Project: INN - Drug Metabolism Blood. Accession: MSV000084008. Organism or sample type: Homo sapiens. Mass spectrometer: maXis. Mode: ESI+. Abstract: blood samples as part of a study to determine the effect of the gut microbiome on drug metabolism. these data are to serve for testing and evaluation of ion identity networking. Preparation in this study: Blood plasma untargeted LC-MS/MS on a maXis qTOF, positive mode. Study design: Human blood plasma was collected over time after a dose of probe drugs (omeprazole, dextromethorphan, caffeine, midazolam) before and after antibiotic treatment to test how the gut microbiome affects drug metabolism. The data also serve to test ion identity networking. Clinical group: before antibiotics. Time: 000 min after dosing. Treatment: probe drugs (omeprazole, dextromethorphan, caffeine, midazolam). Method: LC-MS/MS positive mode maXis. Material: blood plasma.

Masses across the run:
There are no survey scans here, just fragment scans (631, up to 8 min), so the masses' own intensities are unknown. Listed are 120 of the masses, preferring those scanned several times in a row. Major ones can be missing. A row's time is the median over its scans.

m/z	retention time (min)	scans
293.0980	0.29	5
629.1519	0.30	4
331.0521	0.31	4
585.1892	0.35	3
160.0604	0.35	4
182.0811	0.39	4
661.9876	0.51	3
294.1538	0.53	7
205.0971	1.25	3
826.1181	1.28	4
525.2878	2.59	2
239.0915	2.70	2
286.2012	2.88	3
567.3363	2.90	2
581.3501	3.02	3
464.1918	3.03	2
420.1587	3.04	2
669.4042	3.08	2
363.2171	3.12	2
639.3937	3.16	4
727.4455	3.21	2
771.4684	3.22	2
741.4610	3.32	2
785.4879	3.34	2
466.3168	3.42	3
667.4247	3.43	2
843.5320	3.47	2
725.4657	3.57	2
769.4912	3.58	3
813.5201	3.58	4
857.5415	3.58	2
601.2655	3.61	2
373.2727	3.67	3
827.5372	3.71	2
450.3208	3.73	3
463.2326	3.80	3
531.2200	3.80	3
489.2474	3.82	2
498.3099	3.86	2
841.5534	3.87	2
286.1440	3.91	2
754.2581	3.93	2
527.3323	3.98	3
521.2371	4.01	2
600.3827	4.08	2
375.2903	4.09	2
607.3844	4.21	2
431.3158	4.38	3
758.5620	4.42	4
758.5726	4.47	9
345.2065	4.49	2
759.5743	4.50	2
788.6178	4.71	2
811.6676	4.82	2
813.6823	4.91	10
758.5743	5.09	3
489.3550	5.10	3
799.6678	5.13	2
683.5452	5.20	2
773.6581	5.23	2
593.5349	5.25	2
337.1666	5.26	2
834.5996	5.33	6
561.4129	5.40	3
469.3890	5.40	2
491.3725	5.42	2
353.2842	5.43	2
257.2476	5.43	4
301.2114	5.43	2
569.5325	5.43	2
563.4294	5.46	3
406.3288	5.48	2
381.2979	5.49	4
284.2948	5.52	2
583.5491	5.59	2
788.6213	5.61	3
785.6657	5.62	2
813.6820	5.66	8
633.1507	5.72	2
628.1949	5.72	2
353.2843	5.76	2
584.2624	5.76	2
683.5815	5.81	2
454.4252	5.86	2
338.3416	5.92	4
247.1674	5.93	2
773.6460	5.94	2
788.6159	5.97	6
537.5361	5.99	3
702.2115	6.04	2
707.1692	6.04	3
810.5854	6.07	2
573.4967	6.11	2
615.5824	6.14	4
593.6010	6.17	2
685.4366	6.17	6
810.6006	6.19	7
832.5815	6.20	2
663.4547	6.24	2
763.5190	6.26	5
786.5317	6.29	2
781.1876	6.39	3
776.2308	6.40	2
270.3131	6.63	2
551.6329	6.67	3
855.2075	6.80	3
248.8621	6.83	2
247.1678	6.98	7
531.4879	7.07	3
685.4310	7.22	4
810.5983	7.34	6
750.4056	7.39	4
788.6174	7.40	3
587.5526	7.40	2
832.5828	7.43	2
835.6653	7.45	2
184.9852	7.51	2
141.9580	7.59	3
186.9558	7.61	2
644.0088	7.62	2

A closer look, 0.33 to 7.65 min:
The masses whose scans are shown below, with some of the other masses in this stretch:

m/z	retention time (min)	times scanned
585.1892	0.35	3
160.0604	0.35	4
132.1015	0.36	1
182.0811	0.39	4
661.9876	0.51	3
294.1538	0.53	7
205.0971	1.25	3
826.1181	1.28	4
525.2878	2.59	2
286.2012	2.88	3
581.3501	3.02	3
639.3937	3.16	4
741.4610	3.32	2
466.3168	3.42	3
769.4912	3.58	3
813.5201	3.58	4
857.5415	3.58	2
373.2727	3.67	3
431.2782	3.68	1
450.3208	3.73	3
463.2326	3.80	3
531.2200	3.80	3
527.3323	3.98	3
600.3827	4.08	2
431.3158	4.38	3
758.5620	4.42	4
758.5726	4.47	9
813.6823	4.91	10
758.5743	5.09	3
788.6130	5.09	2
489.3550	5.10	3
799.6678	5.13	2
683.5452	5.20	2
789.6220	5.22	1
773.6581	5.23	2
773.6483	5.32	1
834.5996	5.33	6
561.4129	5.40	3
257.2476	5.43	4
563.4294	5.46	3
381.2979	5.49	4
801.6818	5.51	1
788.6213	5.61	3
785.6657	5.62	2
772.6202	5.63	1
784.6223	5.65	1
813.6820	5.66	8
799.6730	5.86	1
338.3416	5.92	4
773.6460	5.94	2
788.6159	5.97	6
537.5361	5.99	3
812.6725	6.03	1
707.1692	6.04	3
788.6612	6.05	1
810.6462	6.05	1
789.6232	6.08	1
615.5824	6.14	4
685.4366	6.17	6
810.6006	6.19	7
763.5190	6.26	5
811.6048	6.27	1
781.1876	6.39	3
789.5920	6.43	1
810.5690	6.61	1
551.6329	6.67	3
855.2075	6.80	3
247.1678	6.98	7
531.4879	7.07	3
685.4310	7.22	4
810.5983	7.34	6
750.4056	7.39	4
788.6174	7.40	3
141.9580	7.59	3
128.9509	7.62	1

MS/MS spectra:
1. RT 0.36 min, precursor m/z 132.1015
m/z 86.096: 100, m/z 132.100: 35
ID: [M+H]+ of C6H13NO2; a weak lead is Leucine, CC(C)CC(N)C(=O)O or something close to it. Likely class: Carboxylic acids and derivatives.
Peak formulas, by exact mass: 86.096: C5H12N+; 132.100: C6H14NO2+ (precursor)

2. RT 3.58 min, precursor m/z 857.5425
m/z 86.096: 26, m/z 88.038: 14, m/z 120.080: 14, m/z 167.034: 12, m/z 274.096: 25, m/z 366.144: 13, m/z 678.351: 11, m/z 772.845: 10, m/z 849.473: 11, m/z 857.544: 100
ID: Small ions: 88.038 C3H6NO2+, 86.096 C5H12N+. Commonly read as 86.096 (leucine or isoleucine immonium), though other structures fit. No confident formula. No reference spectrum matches.

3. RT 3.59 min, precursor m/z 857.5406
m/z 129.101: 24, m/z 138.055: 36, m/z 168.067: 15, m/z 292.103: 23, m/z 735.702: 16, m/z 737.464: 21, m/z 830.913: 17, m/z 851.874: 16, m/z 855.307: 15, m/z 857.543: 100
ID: No confident formula. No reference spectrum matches.

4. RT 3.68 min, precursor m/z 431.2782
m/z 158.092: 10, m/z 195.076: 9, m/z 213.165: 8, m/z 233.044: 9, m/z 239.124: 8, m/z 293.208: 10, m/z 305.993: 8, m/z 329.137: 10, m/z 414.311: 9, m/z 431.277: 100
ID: Best ion formula, uncertain: C26H39O5+. This ion alone may not settle the call.

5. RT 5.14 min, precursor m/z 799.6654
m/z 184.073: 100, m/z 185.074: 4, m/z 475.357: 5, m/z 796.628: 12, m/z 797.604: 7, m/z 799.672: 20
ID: Lipid: SM 41:2;O2 (C46H91N2O6P, [M+H]+). Only the total of carbons and double bonds is known.
Peak formulas, by exact mass: 184.073: C5H15NO4P+; 475.357: C26H52O5P+; 799.672: C46H92N2O6P+ (precursor)

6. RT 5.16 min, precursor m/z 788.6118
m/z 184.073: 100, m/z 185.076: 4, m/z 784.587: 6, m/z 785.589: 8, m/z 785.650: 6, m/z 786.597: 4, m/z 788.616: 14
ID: Likely formula C44H86NO8P ([M+H]+, ion C44H87NO8P+). Likely class: Glycerophospholipids.
Peak formulas, by exact mass: 184.073: C5H15NO4P+; 788.616: C44H87NO8P+ (precursor)

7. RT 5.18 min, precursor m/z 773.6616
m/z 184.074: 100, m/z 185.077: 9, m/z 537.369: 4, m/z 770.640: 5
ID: A weak lead: SM 39:1;O2, C44H89N2O6P, [M+H]+. A better scan would help confirm this.

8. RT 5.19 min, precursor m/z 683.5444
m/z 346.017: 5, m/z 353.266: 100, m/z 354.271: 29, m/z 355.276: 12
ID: Ion formula C38H76NaO8+; adduct and structure open.

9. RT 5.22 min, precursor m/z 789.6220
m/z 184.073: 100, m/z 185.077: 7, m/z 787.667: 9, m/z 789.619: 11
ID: Likely the lipid PC 36:1 (C44H86NO8P, [M+H]+). What was isolated is the M+1 isotope of that ion.

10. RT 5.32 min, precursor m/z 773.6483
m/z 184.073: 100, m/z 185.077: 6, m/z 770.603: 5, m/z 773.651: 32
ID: Likely the lipid SM 39:1;O2 (C44H89N2O6P, [M+H]+).
Peak formulas, by exact mass: 184.073: C5H15NO4P+; 773.651: C44H90N2O6P+ (precursor)

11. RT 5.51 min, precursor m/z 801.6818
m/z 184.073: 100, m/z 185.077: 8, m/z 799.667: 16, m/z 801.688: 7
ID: [M+H]+ of SM 41:1;O2, C46H93N2O6P (rule-based lipid annotation). Only the total of carbons and double bonds is known.
Peak formulas, by exact mass: 184.073: C5H15NO4P+; 801.688: C46H94N2O6P+ (precursor)

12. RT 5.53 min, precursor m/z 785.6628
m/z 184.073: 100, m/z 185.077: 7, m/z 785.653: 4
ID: Lipid SM 40:2;O2 (C45H89N2O6P, [M+H]+); chains and positions are not fixed.
Peak formulas, by exact mass: 184.073: C5H15NO4P+; 785.653: C45H90N2O6P+ (precursor)

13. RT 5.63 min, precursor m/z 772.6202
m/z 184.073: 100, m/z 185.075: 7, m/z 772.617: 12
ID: Level 3: PC O-36:2 | C44H86NO7P | [M+H]+. Only the total of carbons and double bonds is known.
Peak formulas, by exact mass: 184.073: C5H15NO4P+; 772.617: C44H87NO7P+ (precursor)

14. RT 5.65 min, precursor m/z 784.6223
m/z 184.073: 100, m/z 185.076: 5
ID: Level 4: C45H87NO7P+.
Peak formulas, by exact mass: 184.073: C5H15NO4P+

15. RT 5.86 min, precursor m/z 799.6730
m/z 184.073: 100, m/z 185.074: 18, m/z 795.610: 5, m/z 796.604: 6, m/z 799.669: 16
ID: Lipid: SM 41:2;O2 (C46H91N2O6P, [M+H]+). Only the total of carbons and double bonds is known.
Peak formulas, by exact mass: 184.073: C5H15NO4P+; 799.669: C46H92N2O6P+ (precursor)

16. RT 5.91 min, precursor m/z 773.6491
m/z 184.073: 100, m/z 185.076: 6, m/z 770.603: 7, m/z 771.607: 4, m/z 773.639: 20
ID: [M+H]+ of SM 39:1;O2, C44H89N2O6P (rule-based lipid annotation). Sum composition; the individual chains are not resolved.
Peak formulas, by exact mass: 184.073: C5H15NO4P+

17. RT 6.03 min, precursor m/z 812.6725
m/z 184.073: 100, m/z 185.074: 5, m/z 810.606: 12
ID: Best ion formula, uncertain: C47H92N2O6P+. What was isolated is the M+1 isotope of that ion.

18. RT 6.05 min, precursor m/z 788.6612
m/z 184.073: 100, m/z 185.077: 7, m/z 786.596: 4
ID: Likely formula C45H90NO7P ([M+H]+, ion C45H91NO7P+). Likely class: Glycerophospholipids.
Peak formulas, by exact mass: 184.073: C5H15NO4P+

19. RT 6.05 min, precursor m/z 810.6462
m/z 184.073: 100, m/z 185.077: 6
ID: Appears at about the same time as scan 18, and together they fit one molecule, C45H90NO7P, as [M+H]+ there and [M+Na]+ here. Without that clue: Ion formula C47H89NO7P+; adduct and structure open. Likely class: Glycerophospholipids.
Peak formulas, by exact mass: 184.073: C5H15NO4P+

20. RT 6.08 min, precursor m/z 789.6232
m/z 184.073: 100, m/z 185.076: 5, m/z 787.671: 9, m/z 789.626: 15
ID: Likely the lipid PC 36:1 (C44H86NO8P, [M+H]+). What was isolated is the M+1 isotope of that ion.

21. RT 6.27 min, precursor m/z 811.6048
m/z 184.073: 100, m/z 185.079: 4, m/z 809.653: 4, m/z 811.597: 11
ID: Likely the lipid PC 38:4 (C46H84NO8P, [M+H]+). What was isolated is the M+1 isotope of that ion.

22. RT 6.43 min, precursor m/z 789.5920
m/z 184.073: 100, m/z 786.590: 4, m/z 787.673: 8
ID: Likely formula C46H81N2O6P ([M+H]+, ion C46H82N2O6P+). Likely class: Sphingolipids.
Peak formulas, by exact mass: 184.073: C5H15NO4P+

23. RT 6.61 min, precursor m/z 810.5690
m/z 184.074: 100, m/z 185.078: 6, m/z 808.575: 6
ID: Best ion formula, uncertain: C45H81NO9P+.

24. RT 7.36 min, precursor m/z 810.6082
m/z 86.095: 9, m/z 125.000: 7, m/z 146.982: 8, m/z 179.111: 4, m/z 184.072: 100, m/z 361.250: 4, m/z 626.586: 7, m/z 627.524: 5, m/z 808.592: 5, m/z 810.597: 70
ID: Ion formula C44H86NNaO8P+; adduct and structure open. Likely class: Glycerophospholipids. This ion alone may not settle the call.
Peak formulas, by exact mass: 86.095: C5H12N+; 146.982: C2H5NaO4P+; 810.597: C44H86NNaO8P+ (precursor)

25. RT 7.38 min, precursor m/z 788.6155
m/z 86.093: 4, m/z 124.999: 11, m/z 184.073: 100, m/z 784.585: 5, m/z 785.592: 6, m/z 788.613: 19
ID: [M+H]+ of PC 36:1, C44H86NO8P (rule-based lipid annotation). Only the total of carbons and double bonds is known.
Peak formulas, by exact mass: 124.999: C2H6O4P+; 184.073: C5H15NO4P+; 788.613: C44H87NO8P+ (precursor)

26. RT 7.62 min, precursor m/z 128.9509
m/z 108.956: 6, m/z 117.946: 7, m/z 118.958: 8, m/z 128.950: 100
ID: Best ion formula, uncertain: C2H3Cl2O2+.

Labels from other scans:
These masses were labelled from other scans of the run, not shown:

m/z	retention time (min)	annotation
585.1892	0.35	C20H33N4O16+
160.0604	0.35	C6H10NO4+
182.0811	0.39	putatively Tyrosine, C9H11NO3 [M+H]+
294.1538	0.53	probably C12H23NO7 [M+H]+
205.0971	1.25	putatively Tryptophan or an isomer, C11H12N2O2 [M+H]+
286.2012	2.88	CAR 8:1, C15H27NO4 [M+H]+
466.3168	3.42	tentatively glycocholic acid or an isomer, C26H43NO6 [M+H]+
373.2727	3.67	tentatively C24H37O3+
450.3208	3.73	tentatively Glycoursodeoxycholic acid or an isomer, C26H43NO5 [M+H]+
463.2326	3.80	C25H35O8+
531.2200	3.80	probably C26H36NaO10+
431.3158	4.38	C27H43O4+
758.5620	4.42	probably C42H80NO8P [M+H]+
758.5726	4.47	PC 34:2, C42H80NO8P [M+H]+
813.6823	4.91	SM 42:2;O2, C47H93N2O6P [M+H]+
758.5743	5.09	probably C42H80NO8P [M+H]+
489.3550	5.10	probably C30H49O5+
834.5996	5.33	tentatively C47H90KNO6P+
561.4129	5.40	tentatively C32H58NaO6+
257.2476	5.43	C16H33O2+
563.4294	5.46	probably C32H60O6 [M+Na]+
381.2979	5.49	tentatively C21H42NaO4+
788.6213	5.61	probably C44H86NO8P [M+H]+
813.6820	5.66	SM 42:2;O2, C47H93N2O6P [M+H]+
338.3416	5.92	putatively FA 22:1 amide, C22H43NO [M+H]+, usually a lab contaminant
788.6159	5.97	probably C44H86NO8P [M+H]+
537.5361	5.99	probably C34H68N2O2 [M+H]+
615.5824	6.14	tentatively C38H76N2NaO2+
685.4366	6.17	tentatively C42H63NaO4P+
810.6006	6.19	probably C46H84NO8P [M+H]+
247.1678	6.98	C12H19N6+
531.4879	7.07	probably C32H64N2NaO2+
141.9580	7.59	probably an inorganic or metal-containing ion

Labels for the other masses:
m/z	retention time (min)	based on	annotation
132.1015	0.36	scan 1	tentatively Leucine or an isomer, C6H13NO2 [M+H]+
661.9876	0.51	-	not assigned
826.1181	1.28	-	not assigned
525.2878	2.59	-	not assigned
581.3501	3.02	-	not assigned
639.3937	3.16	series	likely a PEG-type polymer or detergent, in a series with steps of C2H4O
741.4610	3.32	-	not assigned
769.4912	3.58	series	likely a PEG-type polymer or detergent, in a series with steps of C2H4O
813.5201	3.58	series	likely a PEG-type polymer or detergent, in a series with steps of C2H4O
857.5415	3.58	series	likely a PEG-type polymer or detergent, in a series with steps of C2H4O
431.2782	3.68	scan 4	tentatively C26H39O5+
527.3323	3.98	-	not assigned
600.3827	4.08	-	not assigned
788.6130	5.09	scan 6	probably C44H86NO8P [M+H]+
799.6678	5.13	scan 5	SM 41:2;O2, C46H91N2O6P [M+H]+
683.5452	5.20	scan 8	C38H76NaO8+
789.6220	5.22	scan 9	perhaps an isotope peak of C44H87NO8P+
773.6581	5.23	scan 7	tentatively SM 39:1;O2, C44H89N2O6P [M+H]+
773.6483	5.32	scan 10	likely SM 39:1;O2, C44H89N2O6P [M+H]+
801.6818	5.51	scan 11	SM 41:1;O2, C46H93N2O6P [M+H]+
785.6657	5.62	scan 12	SM 40:2;O2, C45H89N2O6P [M+H]+
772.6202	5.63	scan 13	PC O-36:2, C44H86NO7P [M+H]+
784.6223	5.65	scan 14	C45H87NO7P+
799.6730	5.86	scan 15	SM 41:2;O2, C46H91N2O6P [M+H]+
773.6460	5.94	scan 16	SM 39:1;O2, C44H89N2O6P [M+H]+
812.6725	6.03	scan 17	perhaps an isotope peak of C47H92N2O6P+
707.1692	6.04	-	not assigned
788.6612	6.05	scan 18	probably C45H90NO7P [M+H]+
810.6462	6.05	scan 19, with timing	C47H89NO7P+, though it may just be [M+Na]+ of the molecule that gives 788.6612 (C45H90NO7P)
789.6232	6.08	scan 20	perhaps an isotope peak of C44H87NO8P+
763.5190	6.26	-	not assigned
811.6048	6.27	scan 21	perhaps an isotope peak of C46H85NO8P+
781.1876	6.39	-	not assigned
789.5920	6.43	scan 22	probably C46H81N2O6P [M+H]+
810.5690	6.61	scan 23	tentatively C45H81NO9P+
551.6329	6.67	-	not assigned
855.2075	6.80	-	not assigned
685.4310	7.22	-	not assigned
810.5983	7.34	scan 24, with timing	probably [M+Na]+ of the molecule that gives 788.6174 (PC 36:1)
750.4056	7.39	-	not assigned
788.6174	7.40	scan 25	PC 36:1, C44H86NO8P [M+H]+
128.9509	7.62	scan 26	tentatively C2H3Cl2O2+

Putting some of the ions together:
- At 7.40 min, 2 masses probably come from one molecule, PC 36:1 (C44H86NO8P): 788.6174 [M+H]+ and 810.5983 [M+Na]+.